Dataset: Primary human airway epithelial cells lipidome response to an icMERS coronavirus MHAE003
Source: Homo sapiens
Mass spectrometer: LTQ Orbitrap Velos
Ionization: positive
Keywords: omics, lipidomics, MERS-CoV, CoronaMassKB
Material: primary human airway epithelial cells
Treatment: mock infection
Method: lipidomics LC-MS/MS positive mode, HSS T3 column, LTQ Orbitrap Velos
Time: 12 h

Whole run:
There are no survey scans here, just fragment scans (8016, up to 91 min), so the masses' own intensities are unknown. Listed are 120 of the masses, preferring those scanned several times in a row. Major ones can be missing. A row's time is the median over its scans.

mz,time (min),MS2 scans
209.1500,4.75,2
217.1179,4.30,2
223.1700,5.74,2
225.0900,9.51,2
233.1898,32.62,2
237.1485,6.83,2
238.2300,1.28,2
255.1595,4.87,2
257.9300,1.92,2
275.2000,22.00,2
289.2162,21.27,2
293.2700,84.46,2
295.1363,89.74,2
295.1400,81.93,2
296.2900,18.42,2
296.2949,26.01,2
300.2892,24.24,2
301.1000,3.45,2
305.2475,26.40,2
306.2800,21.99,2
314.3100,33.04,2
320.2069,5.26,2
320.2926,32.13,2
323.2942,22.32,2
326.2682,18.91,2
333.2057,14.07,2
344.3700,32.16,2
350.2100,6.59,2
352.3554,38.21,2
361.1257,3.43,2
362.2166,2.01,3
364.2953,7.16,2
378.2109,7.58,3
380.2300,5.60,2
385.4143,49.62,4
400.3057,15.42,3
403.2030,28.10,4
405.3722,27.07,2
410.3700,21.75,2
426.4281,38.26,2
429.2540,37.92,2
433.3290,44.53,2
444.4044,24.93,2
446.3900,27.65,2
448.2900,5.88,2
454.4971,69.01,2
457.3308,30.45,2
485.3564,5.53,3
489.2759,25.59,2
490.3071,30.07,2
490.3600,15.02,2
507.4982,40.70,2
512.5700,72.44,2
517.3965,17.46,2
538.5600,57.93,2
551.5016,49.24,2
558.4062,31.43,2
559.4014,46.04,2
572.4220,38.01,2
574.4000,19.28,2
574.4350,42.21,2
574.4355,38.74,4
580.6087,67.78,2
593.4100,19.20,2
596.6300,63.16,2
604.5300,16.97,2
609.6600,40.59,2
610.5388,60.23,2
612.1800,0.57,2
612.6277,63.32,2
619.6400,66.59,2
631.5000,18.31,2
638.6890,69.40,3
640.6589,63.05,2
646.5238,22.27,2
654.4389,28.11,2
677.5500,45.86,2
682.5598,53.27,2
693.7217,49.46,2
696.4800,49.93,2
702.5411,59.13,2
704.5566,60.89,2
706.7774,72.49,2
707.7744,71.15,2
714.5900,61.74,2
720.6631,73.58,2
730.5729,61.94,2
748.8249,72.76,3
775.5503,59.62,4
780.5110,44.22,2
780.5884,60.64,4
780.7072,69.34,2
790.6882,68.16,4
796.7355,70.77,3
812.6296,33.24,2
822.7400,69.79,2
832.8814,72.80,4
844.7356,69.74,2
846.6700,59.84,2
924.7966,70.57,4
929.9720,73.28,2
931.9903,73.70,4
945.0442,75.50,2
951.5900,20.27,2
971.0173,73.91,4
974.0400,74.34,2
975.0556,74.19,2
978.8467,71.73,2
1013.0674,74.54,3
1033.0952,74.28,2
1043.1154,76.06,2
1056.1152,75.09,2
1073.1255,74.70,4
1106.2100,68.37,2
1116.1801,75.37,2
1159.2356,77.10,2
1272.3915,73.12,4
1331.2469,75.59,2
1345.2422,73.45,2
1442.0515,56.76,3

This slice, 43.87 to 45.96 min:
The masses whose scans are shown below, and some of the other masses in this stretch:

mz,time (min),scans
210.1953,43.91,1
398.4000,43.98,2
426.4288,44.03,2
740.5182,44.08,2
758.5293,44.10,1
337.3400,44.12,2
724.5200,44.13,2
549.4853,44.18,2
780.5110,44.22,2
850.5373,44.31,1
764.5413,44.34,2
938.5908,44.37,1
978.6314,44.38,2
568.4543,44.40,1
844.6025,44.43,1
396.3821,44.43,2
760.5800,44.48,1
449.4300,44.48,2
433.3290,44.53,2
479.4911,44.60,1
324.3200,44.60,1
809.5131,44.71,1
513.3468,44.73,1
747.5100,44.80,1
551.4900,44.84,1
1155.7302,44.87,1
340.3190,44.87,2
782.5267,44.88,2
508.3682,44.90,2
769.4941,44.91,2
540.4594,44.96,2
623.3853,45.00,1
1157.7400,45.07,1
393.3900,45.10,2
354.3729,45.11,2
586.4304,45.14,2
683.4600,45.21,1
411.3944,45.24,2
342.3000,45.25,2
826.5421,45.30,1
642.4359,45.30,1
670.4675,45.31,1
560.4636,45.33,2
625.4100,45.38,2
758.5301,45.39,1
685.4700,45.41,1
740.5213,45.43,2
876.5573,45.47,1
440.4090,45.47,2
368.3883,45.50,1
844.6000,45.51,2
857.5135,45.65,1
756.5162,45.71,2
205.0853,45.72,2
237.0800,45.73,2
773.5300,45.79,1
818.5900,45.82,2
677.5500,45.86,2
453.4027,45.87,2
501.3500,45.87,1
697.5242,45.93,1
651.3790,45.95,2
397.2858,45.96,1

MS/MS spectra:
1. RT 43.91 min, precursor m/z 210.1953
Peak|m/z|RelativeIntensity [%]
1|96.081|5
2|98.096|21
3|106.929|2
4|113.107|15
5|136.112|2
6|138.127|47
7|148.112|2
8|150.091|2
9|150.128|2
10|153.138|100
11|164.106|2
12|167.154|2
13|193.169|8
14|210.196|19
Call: C12H24N3+; most likely C12H23N3 as [M+H]+. No structure assigned. Confidence 0.85.
Peaks: 96.081 C6H10N+ | 98.096 C6H12N+ | 113.107 C6H13N2+ loss of C6H11N | 138.127 C9H16N+ loss of C3H8N2 | 153.138 C9H17N2+ loss of C3H7N | 193.169 C12H21N2+ loss of NH3 | 210.196 C12H24N3+ precursor

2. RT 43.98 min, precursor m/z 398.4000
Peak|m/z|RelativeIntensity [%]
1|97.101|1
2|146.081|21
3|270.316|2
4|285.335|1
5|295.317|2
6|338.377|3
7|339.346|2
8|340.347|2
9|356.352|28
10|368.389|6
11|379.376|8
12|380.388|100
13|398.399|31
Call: Ion formula probably C25H52NO2+. Confidence 0.57.
Peaks: 356.352 C22H46NO2+ loss of C3H6 | 368.389 C24H50NO+ loss of CH2O | 380.388 C25H50NO+ loss of H2O | 398.399 C25H52NO2+ precursor

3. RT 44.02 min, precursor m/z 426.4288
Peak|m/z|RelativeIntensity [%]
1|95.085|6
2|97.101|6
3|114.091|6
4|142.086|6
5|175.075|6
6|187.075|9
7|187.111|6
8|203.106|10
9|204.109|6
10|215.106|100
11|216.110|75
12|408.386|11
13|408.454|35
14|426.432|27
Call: Fragments with one fitting formula: 97.101 C7H13+, 95.085 C7H11+.

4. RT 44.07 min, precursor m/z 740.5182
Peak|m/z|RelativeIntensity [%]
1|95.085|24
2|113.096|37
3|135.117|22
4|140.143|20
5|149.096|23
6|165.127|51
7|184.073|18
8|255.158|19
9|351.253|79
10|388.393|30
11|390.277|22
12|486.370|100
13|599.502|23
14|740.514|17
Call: Composition C41H75NO8P+; not identified further. Confidence 1.00. Class: Glycerophospholipids.
Peaks: 95.085 C7H11+ | 113.096 C7H13O+ | 135.117 C10H15+ | 140.143 C9H18N+ | 149.096 C10H13O+ | 165.127 C11H17O+ | 184.073 C5H15NO4P+ | 255.158 C14H23O4+ | 351.253 C21H35O4+ | 388.393 C27H50N+ | 486.370 C27H53NO4P+ | 599.502 C39H67O4+ | 740.514 C41H75NO8P+ precursor

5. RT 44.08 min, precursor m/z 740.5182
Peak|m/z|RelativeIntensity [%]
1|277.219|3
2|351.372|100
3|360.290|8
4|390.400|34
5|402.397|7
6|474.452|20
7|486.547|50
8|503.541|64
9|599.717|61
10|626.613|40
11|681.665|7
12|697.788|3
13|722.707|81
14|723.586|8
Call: Composition C41H75NO8P+; not identified further. This scan alone may not settle the call. Much of the strong signal is not assigned to this ion.

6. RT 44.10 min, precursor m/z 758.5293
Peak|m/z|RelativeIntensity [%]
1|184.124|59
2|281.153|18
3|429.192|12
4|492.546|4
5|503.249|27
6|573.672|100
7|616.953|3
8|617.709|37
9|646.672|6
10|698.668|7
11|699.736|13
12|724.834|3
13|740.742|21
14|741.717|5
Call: Ion formula probably C41H77NO9P+. This ion alone may not settle the call. Much of the strong signal is not assigned to this ion.

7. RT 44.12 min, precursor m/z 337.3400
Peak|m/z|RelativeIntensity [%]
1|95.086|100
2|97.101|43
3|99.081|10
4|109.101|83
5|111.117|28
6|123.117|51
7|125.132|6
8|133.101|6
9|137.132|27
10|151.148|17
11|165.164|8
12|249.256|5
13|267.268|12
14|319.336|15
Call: Fragments with one fitting formula: 137.132 C10H17+, 133.101 C10H13+, 125.132 C9H17+, 123.117 C9H15+, 111.117 C8H15+, 109.101 C8H13+, 97.101 C7H13+, 95.086 C7H11+.

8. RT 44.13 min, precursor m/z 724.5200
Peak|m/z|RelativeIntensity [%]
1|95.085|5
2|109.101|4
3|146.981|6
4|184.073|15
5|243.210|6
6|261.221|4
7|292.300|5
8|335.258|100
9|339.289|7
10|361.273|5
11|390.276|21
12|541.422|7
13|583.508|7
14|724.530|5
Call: Composition C41H75NO7P+; not identified further. Confidence 0.97. Class: Glycerophospholipids.
Peaks: 95.085 C7H11+ | 184.073 C5H15NO4P+ | 243.210 C18H27+ | 261.221 C18H29O+ | 292.300 C20H38N+ | 335.258 C21H35O3+ | 339.289 C21H39O3+ | 361.273 C23H37O3+ | 390.276 C20H41NO4P+ | 583.508 C39H67O3+ | 724.530 C41H75NO7P+ precursor

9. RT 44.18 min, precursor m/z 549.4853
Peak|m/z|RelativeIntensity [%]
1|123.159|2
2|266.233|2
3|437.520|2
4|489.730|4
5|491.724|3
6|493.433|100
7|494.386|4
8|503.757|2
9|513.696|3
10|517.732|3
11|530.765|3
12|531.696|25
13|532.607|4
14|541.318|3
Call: Ion formula probably C35H65O4+. This scan alone may not settle the call. Much of the strong signal is not assigned to this ion.

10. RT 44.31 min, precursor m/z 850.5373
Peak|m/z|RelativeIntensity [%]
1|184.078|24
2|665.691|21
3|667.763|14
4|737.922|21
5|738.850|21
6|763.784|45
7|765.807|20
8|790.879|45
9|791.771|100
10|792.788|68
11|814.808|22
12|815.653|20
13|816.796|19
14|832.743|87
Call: Ion formula probably C50H77NO8P+. Much of the strong signal is not assigned to this ion.

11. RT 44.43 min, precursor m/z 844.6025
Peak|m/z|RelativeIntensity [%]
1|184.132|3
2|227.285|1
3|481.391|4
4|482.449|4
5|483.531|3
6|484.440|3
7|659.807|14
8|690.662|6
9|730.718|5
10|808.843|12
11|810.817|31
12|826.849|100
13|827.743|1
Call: Ion formula probably C46H87NO10P+. This scan alone may not settle the call. Much of the strong signal is not assigned to this ion.

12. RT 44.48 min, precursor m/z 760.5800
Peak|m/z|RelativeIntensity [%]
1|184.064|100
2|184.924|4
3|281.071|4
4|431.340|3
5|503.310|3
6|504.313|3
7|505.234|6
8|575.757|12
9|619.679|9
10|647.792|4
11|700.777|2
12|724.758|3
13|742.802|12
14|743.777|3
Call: Ion formula probably C42H83NO8P+. Confidence 0.57.

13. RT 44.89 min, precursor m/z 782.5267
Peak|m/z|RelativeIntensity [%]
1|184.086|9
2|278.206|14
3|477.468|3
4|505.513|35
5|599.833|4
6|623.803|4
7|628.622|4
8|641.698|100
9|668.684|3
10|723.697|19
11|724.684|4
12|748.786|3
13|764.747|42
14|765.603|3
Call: Ion formula probably C43H77NO9P+. This scan alone may not settle the call. Much of the strong signal is not assigned to this ion.

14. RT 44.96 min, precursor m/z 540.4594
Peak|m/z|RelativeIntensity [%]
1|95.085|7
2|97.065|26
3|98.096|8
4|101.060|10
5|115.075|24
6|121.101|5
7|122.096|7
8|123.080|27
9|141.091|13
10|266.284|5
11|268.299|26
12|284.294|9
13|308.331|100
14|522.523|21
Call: Composition C32H62NO5+; not identified further. Confidence 0.93.
Peaks: 95.085 C7H11+ | 97.065 C6H9O+ | 98.096 C6H12N+ | 101.060 C5H9O2+ | 115.075 C6H11O2+ | 121.101 C9H13+ | 122.096 C8H12N+ | 123.080 C8H11O+ | 141.091 C8H13O2+ | 266.284 C18H36N+ | 268.299 C18H38N+ | 284.294 C18H38NO+ | 308.331 C21H42N+

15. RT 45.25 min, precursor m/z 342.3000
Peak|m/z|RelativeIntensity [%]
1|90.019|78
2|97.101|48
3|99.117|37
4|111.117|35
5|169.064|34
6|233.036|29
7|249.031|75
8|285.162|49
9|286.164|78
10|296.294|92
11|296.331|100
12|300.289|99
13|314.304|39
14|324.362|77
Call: C20H40NO3+; most likely C20H39NO3 as [M+H]+. No structure assigned. Confidence 0.92. Class: Carboxylic acids and derivatives.
Peaks: 90.019 C2H4NO3+ | 97.101 C7H13+ | 99.117 C7H15+ | 111.117 C8H15+ | 296.294 C19H38NO+ loss of CH2O2 | 300.289 C18H38NO2+ loss of C2H2O | 314.304 C19H40NO2+ loss of CO

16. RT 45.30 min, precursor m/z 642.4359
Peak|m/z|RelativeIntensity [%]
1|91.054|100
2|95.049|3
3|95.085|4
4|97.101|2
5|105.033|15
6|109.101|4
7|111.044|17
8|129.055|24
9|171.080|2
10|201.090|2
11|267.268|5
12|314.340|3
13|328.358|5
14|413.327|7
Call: C38H60NO7+; most likely C38H56O7 as [M+NH4]+. No structure assigned. Confidence 0.97.
Possible structures for C38H56O7 [M+NH4]+ (probability): CCCCCCCCCCCCCCCCCC(=O)OCC(O)C1OC(c2ccccc2)OC2COC(c3ccccc3)OC21: 7% | CC(C)CCCCCCCCCCCCCCC(=O)OCC(O)C1OC(c2ccccc2)OC2COC(c3ccccc3)OC21: 4% | other: 89%
Peaks: 91.054 C7H7+ | 95.085 C7H11+ | 105.033 C7H5O+ | 109.101 C8H13+ | 111.044 C6H7O2+ | 129.055 C6H9O3+ | 267.268 C18H35O+ | 328.358 C21H46NO+ | 413.327 C24H45O5+

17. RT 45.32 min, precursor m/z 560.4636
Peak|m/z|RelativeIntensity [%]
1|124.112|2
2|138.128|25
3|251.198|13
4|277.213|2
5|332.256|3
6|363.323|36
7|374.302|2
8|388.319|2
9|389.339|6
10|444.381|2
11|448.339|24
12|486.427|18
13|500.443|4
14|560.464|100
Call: Ion formula probably C33H63NNaO4+. Confidence 0.58.
Possible structures for C33H63NO4 [M+Na]+ (probability): CCCCCCCCCCCCCCCCCCCCCC(=O)OC1CC(C)(C)N(OC(C)=O)C(C)(C)C1 (in silico): 14% | other: 86%
Peaks: 124.112 C8H14N+ | 138.128 C9H16N+ | 251.198 C14H28NaO2+ | 277.213 C16H30NaO2+ | 332.256 C19H35NNaO2+ | 374.302 C22H41NNaO2+ | 388.319 C23H43NNaO2+ | 444.381 C27H51NNaO2+ | 448.339 C25H47NNaO4+ | 500.443 C31H59NNaO2+ loss of C2H4O2 | 560.464 C33H63NNaO4+ precursor

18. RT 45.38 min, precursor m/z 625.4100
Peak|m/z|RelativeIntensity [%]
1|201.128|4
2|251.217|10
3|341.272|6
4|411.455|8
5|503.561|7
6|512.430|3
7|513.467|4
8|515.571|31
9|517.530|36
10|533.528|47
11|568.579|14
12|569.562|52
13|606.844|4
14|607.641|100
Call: Elutes with scan 16, and the two masses fit one molecule, C38H56O7, as [M+NH4]+ there and [M+H]+ here. That would make the ion C38H57O7+.

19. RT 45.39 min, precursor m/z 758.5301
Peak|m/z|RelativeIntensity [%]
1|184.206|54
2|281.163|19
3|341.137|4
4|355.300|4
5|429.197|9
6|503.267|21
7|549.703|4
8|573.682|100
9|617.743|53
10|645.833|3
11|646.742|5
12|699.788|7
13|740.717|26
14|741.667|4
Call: Ion formula probably C41H77NO9P+. This ion alone may not settle the call. Much of the strong signal is not assigned to this ion.

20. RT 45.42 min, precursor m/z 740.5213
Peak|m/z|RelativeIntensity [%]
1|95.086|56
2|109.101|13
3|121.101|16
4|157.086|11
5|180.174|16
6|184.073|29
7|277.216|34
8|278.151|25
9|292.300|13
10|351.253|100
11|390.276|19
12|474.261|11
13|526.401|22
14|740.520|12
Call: Composition C41H75NO8P+; not identified further. Confidence 1.00. Class: Glycerophospholipids.
Peaks: 95.086 C7H11+ | 109.101 C8H13+ | 121.101 C9H13+ | 157.086 C8H13O3+ | 180.174 C12H22N+ | 184.073 C5H15NO4P+ | 277.216 C18H29O2+ | 278.151 C12H25NO4P+ | 292.300 C20H38N+ | 351.253 C21H35O4+ | 390.276 C20H41NO4P+ | 474.261 C23H41NO7P+ | 526.401 C30H57NO4P+ | 740.520 C41H75NO8P+ precursor

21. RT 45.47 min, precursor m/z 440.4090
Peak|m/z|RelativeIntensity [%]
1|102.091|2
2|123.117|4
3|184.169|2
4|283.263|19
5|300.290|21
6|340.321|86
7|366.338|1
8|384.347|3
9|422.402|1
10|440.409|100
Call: C27H54NO3+; most likely C27H53NO3 as [M+H]+. No structure assigned. Confidence 0.94.
Possible structures for C27H53NO3 [M+H]+ (probability): CCCCCCCCCCCCCCCC(=O)OCCN1C(C)(C)CC(O)CC1(C)C (in silico): 20% | other: 80%
Peaks: 123.117 C9H15+ | 283.263 C18H35O2+ | 300.290 C18H38NO2+ | 340.321 C21H42NO2+ | 440.409 C27H54NO3+ precursor

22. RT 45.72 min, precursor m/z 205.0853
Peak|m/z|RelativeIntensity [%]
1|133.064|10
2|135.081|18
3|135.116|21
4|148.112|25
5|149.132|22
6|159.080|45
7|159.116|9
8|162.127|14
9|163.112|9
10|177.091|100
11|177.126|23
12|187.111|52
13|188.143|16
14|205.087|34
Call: Ion formula probably C12H13O3+.

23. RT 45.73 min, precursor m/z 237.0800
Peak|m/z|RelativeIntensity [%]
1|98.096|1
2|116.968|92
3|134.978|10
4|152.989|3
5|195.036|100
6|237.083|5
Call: Likely inorganic or metal-containing ion. Confidence 0.93.

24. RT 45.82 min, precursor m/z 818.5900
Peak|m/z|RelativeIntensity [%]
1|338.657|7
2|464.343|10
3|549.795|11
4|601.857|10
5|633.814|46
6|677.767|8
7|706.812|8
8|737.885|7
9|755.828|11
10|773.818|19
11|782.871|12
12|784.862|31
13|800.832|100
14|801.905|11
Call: Ion formula probably C44H85NO10P+. This scan alone may not settle the call. Much of the strong signal is not assigned to this ion.

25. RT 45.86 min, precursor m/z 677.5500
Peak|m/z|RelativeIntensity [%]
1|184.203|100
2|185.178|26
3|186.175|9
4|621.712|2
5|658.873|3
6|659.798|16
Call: Ion formula probably C45H73O4+. This scan alone may not settle the call. Much of the strong signal is not assigned to this ion.

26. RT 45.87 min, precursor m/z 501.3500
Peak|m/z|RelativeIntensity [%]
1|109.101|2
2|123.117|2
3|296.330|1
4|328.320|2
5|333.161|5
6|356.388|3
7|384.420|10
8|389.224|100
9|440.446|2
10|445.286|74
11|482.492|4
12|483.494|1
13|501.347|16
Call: C31H50O3P+; most likely C31H49O3P as [M+H]+. No structure assigned. Confidence 0.96. Class: Benzene and substituted derivatives.
Peaks: 333.161 C19H26O3P+ | 389.224 C23H34O3P+ | 445.286 C27H42O3P+ loss of C4H8 | 501.347 C31H50O3P+ precursor

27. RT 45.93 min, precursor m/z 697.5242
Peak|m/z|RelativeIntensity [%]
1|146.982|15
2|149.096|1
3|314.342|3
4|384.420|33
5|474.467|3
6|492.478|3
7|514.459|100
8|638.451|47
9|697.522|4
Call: [M+Na]+ of SM 32:1;O2, C37H75N2O6P. Confidence 0.96.
Peaks: 146.982 C2H5NaO4P+ | 384.420 C25H54NO+ | 638.451 C34H66NNaO6P+ loss of C3H9N | 697.522 C37H75N2NaO6P+ precursor

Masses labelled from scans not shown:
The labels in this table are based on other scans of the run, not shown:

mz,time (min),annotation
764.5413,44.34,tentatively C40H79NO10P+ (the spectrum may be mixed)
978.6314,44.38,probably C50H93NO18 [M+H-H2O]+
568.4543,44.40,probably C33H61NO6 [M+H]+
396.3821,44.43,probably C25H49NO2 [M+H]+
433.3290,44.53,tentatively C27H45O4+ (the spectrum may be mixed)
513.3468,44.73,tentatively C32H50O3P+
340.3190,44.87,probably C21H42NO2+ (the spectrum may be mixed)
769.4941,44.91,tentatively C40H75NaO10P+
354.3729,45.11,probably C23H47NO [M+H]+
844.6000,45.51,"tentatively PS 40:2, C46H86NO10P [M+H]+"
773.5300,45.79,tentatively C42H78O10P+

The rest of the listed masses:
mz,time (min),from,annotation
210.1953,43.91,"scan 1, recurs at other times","probably C12H23N3 [M+H]+ (perhaps background, or a peak's tail)"
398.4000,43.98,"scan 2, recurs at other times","tentatively C25H52NO2+ (perhaps background, or a peak's tail)"
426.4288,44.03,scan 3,unassigned
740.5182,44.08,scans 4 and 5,C41H75NO8P+
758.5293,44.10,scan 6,tentatively C41H77NO9P+ (the spectrum may be mixed)
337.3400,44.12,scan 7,unassigned
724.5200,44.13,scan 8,C41H75NO7P+
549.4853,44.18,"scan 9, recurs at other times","tentatively C35H65O4+ (the spectrum may be mixed) (perhaps background, or a peak's tail)"
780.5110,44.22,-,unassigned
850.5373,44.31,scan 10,tentatively C50H77NO8P+ (the spectrum may be mixed)
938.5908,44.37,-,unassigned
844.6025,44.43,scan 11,tentatively C46H87NO10P+ (the spectrum may be mixed)
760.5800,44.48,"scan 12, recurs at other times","tentatively C42H83NO8P+ (perhaps background, or a peak's tail)"
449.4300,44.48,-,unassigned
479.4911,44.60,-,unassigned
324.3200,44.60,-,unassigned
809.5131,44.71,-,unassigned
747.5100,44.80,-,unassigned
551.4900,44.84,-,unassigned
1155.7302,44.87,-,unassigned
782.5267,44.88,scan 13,tentatively C43H77NO9P+ (the spectrum may be mixed)
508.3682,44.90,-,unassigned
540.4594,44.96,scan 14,C32H62NO5+
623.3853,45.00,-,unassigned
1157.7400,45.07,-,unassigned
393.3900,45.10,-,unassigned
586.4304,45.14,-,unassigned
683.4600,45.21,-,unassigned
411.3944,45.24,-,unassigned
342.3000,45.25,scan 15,probably C20H39NO3 [M+H]+
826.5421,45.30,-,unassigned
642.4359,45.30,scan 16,probably C38H56O7 [M+NH4]+
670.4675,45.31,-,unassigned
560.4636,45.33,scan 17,tentatively C33H63NNaO4+
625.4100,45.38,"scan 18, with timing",probably [M+H]+ of the molecule that gives 642.4359 (C38H56O7)
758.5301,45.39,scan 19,tentatively C41H77NO9P+ (the spectrum may be mixed)
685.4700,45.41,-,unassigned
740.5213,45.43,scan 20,C41H75NO8P+
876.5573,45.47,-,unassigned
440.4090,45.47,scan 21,probably C27H53NO3 [M+H]+
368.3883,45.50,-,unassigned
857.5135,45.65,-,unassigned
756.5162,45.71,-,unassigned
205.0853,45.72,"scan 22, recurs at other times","tentatively C12H13O3+ (perhaps background, or a peak's tail)"
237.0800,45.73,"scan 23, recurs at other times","probably an inorganic or metal-containing ion (perhaps background, or a peak's tail)"
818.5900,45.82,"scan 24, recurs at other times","tentatively C44H85NO10P+ (the spectrum may be mixed) (perhaps background, or a peak's tail)"
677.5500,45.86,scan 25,tentatively C45H73O4+ (the spectrum may be mixed)
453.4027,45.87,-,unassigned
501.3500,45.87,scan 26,probably C31H49O3P [M+H]+
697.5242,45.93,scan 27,"SM 32:1;O2, C37H75N2O6P [M+Na]+"
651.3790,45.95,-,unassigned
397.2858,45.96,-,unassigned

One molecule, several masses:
- At 45.30 min, 2 masses probably come from one molecule, C38H56O7: 642.4359 [M+NH4]+ and 625.4100 [M+H]+.